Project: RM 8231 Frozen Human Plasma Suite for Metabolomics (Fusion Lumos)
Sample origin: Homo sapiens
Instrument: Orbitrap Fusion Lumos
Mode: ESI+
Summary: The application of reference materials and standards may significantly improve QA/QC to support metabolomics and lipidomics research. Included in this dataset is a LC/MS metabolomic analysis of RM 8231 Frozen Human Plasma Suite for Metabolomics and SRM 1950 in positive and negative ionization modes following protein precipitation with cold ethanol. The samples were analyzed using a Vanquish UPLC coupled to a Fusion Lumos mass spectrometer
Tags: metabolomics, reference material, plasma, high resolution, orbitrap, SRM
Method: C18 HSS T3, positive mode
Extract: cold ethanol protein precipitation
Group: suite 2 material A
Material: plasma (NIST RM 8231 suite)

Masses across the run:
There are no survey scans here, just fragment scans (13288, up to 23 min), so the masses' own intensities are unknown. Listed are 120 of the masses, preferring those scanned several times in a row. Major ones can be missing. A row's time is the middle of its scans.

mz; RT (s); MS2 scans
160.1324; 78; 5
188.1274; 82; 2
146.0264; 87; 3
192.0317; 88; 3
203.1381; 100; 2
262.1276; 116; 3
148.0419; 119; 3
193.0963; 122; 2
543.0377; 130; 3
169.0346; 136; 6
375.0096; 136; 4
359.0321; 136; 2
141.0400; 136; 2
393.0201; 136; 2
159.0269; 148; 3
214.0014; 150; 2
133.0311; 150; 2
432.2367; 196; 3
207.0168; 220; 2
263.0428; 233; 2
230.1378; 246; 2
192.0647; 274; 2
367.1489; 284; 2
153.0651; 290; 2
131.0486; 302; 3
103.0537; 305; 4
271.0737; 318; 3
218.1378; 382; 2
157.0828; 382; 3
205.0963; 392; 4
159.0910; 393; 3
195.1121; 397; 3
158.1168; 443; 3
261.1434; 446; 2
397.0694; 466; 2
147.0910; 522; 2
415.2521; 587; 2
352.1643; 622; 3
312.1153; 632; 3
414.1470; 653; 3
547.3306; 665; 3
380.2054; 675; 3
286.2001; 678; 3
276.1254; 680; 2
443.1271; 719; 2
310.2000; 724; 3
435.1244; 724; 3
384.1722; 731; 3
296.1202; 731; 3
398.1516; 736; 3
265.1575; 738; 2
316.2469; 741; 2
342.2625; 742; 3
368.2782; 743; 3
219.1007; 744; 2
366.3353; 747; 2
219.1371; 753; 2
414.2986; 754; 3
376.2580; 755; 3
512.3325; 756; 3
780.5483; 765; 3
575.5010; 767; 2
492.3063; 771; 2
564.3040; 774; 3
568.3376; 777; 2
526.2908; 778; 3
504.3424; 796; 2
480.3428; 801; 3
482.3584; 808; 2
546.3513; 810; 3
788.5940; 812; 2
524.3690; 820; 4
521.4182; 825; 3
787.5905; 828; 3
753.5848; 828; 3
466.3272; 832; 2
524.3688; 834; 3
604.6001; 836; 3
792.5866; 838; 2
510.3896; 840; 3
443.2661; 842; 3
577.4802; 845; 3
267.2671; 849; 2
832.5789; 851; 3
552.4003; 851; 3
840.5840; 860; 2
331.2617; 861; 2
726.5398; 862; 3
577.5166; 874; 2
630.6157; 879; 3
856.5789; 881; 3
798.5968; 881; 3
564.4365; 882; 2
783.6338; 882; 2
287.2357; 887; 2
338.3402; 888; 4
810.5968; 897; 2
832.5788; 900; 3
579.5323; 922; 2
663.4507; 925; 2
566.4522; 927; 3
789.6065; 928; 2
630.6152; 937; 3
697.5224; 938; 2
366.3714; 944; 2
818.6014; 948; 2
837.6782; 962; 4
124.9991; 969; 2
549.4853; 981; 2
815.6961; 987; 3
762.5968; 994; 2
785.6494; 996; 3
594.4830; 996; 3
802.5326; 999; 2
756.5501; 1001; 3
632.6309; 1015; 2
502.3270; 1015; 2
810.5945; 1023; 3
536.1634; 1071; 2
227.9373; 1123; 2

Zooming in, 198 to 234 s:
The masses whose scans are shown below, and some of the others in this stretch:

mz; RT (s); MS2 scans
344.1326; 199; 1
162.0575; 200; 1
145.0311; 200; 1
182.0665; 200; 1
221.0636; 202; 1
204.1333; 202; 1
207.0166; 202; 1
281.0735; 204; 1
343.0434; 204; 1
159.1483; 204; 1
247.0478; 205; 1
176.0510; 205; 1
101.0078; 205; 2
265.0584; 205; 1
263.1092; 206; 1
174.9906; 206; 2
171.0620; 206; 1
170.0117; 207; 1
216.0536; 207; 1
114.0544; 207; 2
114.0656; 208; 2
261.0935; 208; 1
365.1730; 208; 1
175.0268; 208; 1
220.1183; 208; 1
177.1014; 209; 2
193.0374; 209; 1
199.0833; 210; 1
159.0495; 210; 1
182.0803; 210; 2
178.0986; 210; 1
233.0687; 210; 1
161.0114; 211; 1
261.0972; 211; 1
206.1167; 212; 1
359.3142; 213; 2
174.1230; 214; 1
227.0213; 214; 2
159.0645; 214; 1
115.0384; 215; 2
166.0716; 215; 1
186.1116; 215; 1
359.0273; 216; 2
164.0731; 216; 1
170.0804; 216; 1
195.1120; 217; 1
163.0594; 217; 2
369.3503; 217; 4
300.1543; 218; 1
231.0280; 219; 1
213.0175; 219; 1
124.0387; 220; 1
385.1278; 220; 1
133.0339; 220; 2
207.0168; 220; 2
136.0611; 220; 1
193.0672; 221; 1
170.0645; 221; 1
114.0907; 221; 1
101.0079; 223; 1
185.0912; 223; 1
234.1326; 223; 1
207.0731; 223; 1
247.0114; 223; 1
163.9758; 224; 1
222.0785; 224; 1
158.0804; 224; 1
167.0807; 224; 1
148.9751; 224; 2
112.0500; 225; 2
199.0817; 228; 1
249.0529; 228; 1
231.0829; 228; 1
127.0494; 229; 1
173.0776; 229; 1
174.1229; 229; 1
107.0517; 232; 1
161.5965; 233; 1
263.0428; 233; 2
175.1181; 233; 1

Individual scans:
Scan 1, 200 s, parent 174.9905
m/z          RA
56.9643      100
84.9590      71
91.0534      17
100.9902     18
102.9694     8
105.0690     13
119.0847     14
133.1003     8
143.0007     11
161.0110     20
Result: Reads as calcium adduct ion (CaC4H7O5+). A better scan would help confirm this. Confidence 0.91.

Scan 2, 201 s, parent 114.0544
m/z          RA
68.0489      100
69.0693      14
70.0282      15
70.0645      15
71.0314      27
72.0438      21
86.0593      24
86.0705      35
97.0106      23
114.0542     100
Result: Ion C5H8NO2+, likely [M+H]+ of C5H7NO2; structure open. Confidence 0.87.
Peak assignments:
  68.0489 = C4H6N+ loss of CH2O2
  70.0282 = C3H4NO+ loss of C2H4O
  70.0645 = C4H8N+ loss of CO2
  72.0438 = C3H6NO+ loss of C2H2O
  86.0593 = C4H8NO+ loss of CO
  114.0542 = precursor

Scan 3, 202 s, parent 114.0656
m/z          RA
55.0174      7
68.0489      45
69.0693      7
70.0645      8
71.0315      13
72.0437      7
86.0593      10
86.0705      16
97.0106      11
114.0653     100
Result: Ion C4H8N3O+, likely [M+H]+ of C4H7N3O; structure open.

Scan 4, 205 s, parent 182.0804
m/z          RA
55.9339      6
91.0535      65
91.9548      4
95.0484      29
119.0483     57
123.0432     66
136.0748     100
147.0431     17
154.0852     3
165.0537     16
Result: [M+H]+, C9H11NO3, NC(Cc1ccc(O)cc1)C(=O)O, Tyrosine [level 2].
Peak assignments:
  91.0535 = C7H7+ loss of C2H5NO3
  95.0484 = C6H7O+ loss of C3H5NO2
  119.0483 = C8H7O+ loss of CH5NO2
  123.0432 = C7H7O2+ loss of C2H5NO
  136.0748 = C8H10NO+ loss of CH2O2
  147.0431 = C9H7O2+ loss of H2O + NH3
  165.0537 = C9H9O3+ loss of NH3

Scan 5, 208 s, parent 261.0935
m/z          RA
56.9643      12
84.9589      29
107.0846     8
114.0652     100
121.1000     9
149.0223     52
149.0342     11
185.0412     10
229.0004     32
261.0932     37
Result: Low-mass fragments fit 121.1000 C9H13+, 114.0652 C4H8N3O+, 107.0846 C8H11+.

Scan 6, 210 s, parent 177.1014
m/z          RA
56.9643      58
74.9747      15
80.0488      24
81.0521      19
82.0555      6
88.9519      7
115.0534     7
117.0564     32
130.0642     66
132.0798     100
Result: The ion is C10H13N2O+. Confidence 0.93.
Chance of each structure for C10H12N2O [M+H]+:
  N-Formylnornicotine, O=CN1CCCC1c1cccnc1, p=11%
  other, p=89%
Peak assignments:
  80.0488 = C5H6N+ loss of C5H7NO
  115.0534 = C9H7+ loss of CH6N2O
  117.0564 = C8H7N+•
  130.0642 = C9H8N+ loss of CH5NO
  132.0798 = C9H10N+ loss of CH3NO

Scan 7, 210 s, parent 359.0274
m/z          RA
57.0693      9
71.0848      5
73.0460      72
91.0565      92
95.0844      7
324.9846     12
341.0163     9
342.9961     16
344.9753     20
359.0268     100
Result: Low-mass fragments fit 95.0844 C7H11+, 71.0848 C5H11+, 57.0693 C4H9+.

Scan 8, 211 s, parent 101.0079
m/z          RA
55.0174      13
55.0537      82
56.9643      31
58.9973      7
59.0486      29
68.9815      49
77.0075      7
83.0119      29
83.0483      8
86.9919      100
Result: Precursor loses CH4O to 68.9815.

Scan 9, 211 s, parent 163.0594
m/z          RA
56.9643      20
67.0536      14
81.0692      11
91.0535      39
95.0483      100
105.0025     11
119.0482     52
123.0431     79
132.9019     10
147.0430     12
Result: Ion formula probably C6H11O5+. Another ion of the same compound would help confirm this. Some main peaks are unassigned, so the spectrum may be mixed.

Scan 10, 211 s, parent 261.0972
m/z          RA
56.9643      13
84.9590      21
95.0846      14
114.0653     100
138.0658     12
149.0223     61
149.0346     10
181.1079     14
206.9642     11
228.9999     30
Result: Ion formula probably C12H13N4O3+. Confidence 0.55.
Peak assignments:
  114.0653 = C4H8N3O+ loss of C8H5NO2
  138.0658 = C6H8N3O+ loss of C6H5NO2
  149.0223 = C8H5O3+ loss of C4H8N4

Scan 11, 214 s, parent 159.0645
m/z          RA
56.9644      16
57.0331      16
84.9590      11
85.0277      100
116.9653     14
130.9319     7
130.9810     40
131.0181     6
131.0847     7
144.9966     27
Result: Ion C7H11O4+, likely [M+H]+ of C7H10O4; structure open. Confidence 0.91.
Peak assignments:
  57.0331 = C3H5O+ loss of C4H6O3
  85.0277 = C4H5O2+ loss of C3H6O2

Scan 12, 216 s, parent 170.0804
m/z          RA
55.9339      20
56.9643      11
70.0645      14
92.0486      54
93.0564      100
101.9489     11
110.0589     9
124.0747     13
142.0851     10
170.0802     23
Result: Ion C8H12NO3+, likely [M+H]+ of C8H11NO3; structure open. Confidence 0.71.
Chance of each structure for C8H11NO3 [M+H]+:
  pyridoxine, Cc1ncc(CO)c(CO)c1O, p=12%
  2-hydroxy-1-[1-(2-hydroxyethyl)pyrrol-2-yl]ethanone, O=C(CO)c1cccn1CCO, p=6%
  7-(hydroxymethyl)-2,3-dihydro-1H-pyrrolizine-1,2-diol, OCc1ccn2c1C(O)C(O)C2, p=4%
  other, p=78%
Peak assignments:
  70.0645 = C4H8N+ loss of C4H4O3
  92.0486 = C6H6N+ loss of C2H6O3
  93.0564 = C6H7N+•
  110.0589 = C6H8NO+ loss of C2H4O2
  124.0747 = C7H10NO+ loss of CH2O2
  142.0851 = C7H12NO2+ loss of CO
  170.0802 = precursor

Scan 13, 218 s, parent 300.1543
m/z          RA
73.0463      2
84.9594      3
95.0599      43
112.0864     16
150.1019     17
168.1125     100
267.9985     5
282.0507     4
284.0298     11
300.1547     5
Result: Ion C13H22N3O5+, likely [M+H]+ of C13H21N3O5; structure open. Confidence 0.92.
Chance of each structure for C13H21N3O5 [M+H]+:
  CCC(=O)NCCc1cn(C2OC(CO)C(O)C2O)cn1, p=35%
  other, p=65%
Peak assignments:
  95.0599 = C5H7N2+
  112.0864 = C5H10N3+ loss of C8H12O5
  150.1019 = C8H12N3+ loss of C5H10O5
  168.1125 = C8H14N3O+ loss of C5H8O4
  300.1547 = precursor

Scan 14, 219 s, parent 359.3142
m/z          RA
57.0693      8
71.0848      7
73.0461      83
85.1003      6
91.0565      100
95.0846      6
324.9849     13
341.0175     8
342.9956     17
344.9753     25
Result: The ion is C21H43O4+. Some main peaks are unassigned, so the spectrum may be mixed.

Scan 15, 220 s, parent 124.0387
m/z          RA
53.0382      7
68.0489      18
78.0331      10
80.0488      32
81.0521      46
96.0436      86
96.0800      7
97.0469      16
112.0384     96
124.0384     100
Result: Ion C6H6NO2+, likely [M+H]+ of C6H5NO2; structure open. Confidence 0.81.
Peak assignments:
  53.0382 = C4H5+ loss of C2HNO2
  68.0489 = C4H6N+ loss of C2O2
  78.0331 = C5H4N+ loss of CH2O2
  80.0488 = C5H6N+ loss of CO2
  96.0436 = C5H6NO+ loss of CO
  124.0384 = precursor

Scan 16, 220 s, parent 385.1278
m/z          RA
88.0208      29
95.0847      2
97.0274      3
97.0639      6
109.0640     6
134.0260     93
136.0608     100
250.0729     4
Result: Putatively S-adenosylhomocysteine (C14H20N6O5S, [M+H]+): Nc1ncnc2c1ncn2C1OC(CSCCC(N)C(=O)O)C(O)C1O.
Peak assignments:
  88.0208 = C3H6NS+
  97.0274 = C5H5O2+
  134.0260 = C4H8NO2S+ from *SCCC(N)C(=O)O
  136.0608 = C5H6N5+ protonated adenine

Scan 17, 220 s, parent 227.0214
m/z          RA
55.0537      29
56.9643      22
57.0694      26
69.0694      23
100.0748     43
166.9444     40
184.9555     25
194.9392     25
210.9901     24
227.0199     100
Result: Low-mass fragments fit 69.0694 C5H9+, 57.0694 C4H9+, 55.0537 C4H7+.

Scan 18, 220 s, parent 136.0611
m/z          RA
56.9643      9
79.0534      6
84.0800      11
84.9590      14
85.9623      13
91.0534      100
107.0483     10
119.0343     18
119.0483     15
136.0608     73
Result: The ion is C5H6N5+. Some main peaks are unassigned, so the spectrum may be mixed.

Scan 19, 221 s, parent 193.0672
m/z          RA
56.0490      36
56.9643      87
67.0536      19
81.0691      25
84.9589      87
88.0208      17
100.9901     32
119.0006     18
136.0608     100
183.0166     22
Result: Low-mass fragments fit 81.0691 C6H9+, 67.0536 C5H7+, 56.0490 C3H6N+.

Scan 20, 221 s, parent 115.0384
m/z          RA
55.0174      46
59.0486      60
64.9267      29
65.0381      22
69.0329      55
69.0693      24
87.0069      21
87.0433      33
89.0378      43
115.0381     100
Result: Precursor loses CO to 87.0433, C2H4 to 87.0069, CH2O2 to 69.0329, C2H4O2 to 55.0174. Low-mass fragments fit 87.0433 C4H7O2+, 87.0069 C3H3O3+, 69.0329 C4H5O+, 65.0381 C5H5+, 59.0486 C3H7O+, 55.0174 C3H3O+.

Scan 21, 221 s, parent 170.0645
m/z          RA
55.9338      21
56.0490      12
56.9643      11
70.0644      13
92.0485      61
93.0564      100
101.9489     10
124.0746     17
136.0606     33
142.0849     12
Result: Low-mass fragments fit 136.0606 C5H6N5+, 70.0644 C4H8N+, 56.0490 C3H6N+.

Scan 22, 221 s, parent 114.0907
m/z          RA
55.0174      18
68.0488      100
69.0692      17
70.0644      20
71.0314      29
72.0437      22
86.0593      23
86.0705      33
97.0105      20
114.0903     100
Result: Ion C6H12NO+, likely [M+H]+ of C6H11NO; structure open. Confidence 0.71.
Chance of each structure for C6H11NO [M+H]+:
  Caprolactam, OC1=NCCCCC1, p=33%
  2-imino-4-methylpentanal, CC(C)CC(=N)C=O, p=5%
  2-iminohexanal, CCCCC(=N)C=O, p=5%
  other, p=57%
Peak assignments:
  55.0174 = C3H3O+ loss of C3H9N
  68.0488 = C4H6N+ loss of C2H6O
  69.0692 = C5H9+ loss of CH3NO
  70.0644 = C4H8N+ loss of C2H4O
  72.0437 = C3H6NO+ loss of C3H6
  86.0593 = C4H8NO+ loss of C2H4
  114.0903 = precursor

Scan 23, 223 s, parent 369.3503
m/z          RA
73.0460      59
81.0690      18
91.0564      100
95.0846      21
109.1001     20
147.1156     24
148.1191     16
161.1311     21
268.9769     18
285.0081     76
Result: The ion is C27H45+. A better scan would help confirm this. Some main peaks are unassigned, so the spectrum may be mixed.

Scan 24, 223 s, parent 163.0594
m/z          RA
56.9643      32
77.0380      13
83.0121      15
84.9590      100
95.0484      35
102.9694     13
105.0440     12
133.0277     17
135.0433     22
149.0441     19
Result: Ion formula probably C6H11O5+. Some main peaks are unassigned, so the spectrum may be mixed.

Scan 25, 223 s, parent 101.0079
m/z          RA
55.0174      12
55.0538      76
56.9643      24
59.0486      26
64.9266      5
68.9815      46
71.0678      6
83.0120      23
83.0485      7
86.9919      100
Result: Precursor loses CH4O to 68.9815.

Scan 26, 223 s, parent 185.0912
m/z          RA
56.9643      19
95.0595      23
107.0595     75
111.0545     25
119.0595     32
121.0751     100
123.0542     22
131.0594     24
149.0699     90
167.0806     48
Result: Ion C8H13N2O3+, likely [M+H]+ of C8H12N2O3; structure open. Confidence 0.94.
Chance of each structure for C8H12N2O3 [M+H]+:
  4-pyrazin-2-ylbutane-1,2,3-triol, OCC(O)C(O)Cc1cnccn1, p=49%
  3-[3-(hydroxymethyl)pyrazin-2-yl]propane-1,2-diol, OCc1nccnc1CC(O)CO, p=4%
  other, p=47%
Peak assignments:
  95.0595 = C5H7N2+ loss of C3H6O3
  107.0595 = C6H7N2+ loss of C2H6O3
  111.0545 = C5H7N2O+ loss of C3H6O2
  119.0595 = C7H7N2+
  121.0751 = C7H9N2+ loss of CH2O2 + H2O
  123.0542 = C6H7N2O+ loss of C2H6O2
  131.0594 = C8H7N2+ loss of 3 H2O
  149.0699 = C8H9N2O+ loss of 2 H2O
  167.0806 = C8H11N2O2+ loss of H2O

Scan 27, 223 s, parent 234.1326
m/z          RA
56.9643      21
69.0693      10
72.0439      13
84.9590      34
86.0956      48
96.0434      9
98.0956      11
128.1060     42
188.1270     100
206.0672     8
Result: Ion C10H20NO5+, likely [M+H]+ of C10H19NO5; structure open. Confidence 0.94.
Peak assignments:
  69.0693 = C5H9+ loss of C5H11NO5
  72.0439 = C3H6NO+ loss of C7H14O4
  86.0956 = C5H12N+ loss of C5H8O5
  96.0434 = C5H6NO+
  98.0956 = C6H12N+ loss of C4H8O5
  128.1060 = C7H14NO+ loss of C3H6O4
  188.1270 = C9H18NO3+ loss of CH2O2

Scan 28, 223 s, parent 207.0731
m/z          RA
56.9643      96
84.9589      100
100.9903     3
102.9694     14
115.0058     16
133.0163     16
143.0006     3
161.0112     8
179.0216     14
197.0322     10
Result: Appears at about the same time as scan 26, and the two masses fit one molecule, C8H12N2O3, as [M+H]+ there and [M+Na]+ here. So this ion is probably C8H12N2NaO3+.

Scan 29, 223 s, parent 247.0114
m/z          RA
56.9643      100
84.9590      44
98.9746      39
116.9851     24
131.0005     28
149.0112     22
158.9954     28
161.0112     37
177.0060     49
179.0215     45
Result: Reads as calcium adduct ion (CaC7H11O7+). Confidence 0.59.

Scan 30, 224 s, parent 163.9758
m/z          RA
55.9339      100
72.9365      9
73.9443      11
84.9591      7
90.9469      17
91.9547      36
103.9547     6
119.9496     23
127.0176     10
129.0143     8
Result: Likely inorganic or metal-containing ion. Confidence 0.80.

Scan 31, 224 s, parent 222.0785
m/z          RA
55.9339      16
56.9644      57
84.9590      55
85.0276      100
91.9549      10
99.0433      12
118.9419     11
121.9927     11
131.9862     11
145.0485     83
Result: The ion is C8H16NO4S+. A better scan would help confirm this. Confidence 0.95.
Peak assignments:
  85.0276 = C4H5O2+ loss of C4H11NO2S
  99.0433 = C5H7O2+ loss of C3H9NO2S
  145.0485 = C6H9O4+ loss of C2H7NS

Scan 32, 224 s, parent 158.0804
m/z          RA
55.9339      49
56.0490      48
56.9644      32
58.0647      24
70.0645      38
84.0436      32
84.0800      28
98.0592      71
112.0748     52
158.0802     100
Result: Ion formula probably C7H12NO3+. Confidence 0.58.
Chance of each structure for C7H11NO3 [M+H]+:
  N-acetylproline, CC(=O)N1CCCC1C(=O)O, p=20%
  other, p=80%
Peak assignments:
  56.0490 = C3H6N+ loss of C4H6O3
  58.0647 = C3H8N+ loss of C4H4O3
  70.0645 = C4H8N+ loss of C3H4O3
  84.0436 = C4H6NO+ loss of C3H6O2
  84.0800 = C5H10N+ loss of C2H2O3
  98.0592 = C5H8NO+ loss of C2H4O2
  112.0748 = C6H10NO+ loss of CH2O2
  158.0802 = precursor

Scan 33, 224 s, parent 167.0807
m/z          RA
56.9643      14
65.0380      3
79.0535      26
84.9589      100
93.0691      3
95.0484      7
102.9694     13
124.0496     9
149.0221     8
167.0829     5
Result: Appears at about the same time as scan 26, and together they fit one molecule, C8H12N2O3, as [M+H]+ there and [M+H-H2O]+ here. That would make the ion C8H11N2O2+.

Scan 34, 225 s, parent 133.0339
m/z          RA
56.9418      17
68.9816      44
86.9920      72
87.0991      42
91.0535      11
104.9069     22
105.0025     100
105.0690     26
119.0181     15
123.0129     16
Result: Reads as magnesium adduct ion (MgC3H9O4+). Confidence 0.97.

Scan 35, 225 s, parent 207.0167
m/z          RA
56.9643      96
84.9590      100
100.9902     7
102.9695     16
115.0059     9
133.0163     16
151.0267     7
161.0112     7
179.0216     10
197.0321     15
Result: Reads as calcium adduct ion (CaC5H11O6+). Confidence 0.72.

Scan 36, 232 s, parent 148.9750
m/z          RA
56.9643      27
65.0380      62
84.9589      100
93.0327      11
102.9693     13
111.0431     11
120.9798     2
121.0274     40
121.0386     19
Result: Likely inorganic or metal-containing ion. A better scan would help confirm this. Confidence 0.78.

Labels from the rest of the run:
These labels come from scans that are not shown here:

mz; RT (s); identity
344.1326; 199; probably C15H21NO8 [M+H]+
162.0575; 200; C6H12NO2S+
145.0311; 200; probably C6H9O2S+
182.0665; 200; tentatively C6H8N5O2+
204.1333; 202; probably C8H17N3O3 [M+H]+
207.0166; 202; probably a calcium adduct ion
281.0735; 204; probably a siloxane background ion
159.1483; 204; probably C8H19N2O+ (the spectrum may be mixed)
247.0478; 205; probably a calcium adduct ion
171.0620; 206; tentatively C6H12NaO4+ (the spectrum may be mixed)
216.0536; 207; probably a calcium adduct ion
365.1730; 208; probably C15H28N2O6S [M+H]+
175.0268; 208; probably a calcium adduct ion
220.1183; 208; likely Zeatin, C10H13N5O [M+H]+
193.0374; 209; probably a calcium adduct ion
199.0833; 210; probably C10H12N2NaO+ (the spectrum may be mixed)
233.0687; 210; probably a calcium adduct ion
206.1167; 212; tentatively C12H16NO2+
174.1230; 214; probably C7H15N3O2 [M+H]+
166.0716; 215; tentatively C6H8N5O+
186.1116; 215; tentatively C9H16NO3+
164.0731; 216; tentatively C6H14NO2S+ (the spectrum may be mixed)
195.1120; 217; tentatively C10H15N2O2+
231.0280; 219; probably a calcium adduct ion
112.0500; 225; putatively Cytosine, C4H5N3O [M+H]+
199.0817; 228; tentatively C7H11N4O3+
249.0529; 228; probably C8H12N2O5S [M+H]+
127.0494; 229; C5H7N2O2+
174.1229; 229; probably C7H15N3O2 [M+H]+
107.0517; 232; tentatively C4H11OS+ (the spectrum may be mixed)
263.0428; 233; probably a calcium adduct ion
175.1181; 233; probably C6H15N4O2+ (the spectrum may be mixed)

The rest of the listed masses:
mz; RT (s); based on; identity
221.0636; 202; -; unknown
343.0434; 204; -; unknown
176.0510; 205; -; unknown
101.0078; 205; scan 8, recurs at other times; unknown (perhaps background, or a peak's tail)
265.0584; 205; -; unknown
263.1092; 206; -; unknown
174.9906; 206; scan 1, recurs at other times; probably a calcium adduct ion (perhaps background, or a peak's tail)
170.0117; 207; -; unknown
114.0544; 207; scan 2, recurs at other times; probably C5H7NO2 [M+H]+ (perhaps background, or a peak's tail)
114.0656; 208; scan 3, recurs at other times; probably C4H7N3O [M+H]+ (perhaps background, or a peak's tail)
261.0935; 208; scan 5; unknown
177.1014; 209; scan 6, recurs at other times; C10H13N2O+ (perhaps background, or a peak's tail)
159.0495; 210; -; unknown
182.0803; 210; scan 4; putatively Tyrosine, C9H11NO3 [M+H]+
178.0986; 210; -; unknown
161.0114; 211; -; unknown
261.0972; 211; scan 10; tentatively C12H13N4O3+
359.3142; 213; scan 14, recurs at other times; probably C21H43O4+ (the spectrum may be mixed) (perhaps background, or a peak's tail)
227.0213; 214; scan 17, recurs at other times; unknown (perhaps background, or a peak's tail)
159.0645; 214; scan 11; probably C7H10O4 [M+H]+
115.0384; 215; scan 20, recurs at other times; unknown (perhaps background, or a peak's tail)
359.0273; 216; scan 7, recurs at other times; unknown (perhaps background, or a peak's tail)
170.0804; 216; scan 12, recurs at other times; probably C8H11NO3 [M+H]+ (perhaps background, or a peak's tail)
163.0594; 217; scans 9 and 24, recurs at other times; tentatively C6H11O5+ (the spectrum may be mixed) (perhaps background, or a peak's tail)
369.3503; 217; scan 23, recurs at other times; probably C27H45+ (the spectrum may be mixed) (perhaps background, or a peak's tail)
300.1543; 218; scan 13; probably C13H21N3O5 [M+H]+
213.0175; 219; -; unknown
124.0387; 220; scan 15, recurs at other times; probably C6H5NO2 [M+H]+ (perhaps background, or a peak's tail)
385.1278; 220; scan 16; putatively S-adenosylhomocysteine, C14H20N6O5S [M+H]+
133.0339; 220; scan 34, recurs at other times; probably a magnesium adduct ion (perhaps background, or a peak's tail)
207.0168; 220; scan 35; probably a calcium adduct ion
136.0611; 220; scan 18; probably C5H6N5+ (the spectrum may be mixed)
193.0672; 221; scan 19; unknown
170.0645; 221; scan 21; unknown
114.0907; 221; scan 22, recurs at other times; probably C6H11NO [M+H]+ (perhaps background, or a peak's tail)
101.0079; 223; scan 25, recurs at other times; unknown (perhaps background, or a peak's tail)
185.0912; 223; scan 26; probably C8H12N2O3 [M+H]+
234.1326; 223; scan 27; probably C10H19NO5 [M+H]+
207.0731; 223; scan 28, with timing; probably [M+Na]+ of the molecule that gives 185.0912 (C8H12N2O3)
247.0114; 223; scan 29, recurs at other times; probably a calcium adduct ion (perhaps background, or a peak's tail)
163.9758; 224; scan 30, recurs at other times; probably an inorganic or metal-containing ion (perhaps background, or a peak's tail)
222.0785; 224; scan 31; probably C8H16NO4S+
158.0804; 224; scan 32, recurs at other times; tentatively C7H12NO3+ (perhaps background, or a peak's tail)
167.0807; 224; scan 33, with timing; probably [M+H-H2O]+ of the molecule that gives 185.0912 (C8H12N2O3)
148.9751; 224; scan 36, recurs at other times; probably an inorganic or metal-containing ion (perhaps background, or a peak's tail)
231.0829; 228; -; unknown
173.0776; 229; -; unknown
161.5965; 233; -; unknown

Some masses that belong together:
- At 223 s, 3 masses probably come from one molecule, C8H12N2O3: 185.0912 [M+H]+, 207.0731 [M+Na]+ and 167.0807 [M+H-H2O]+.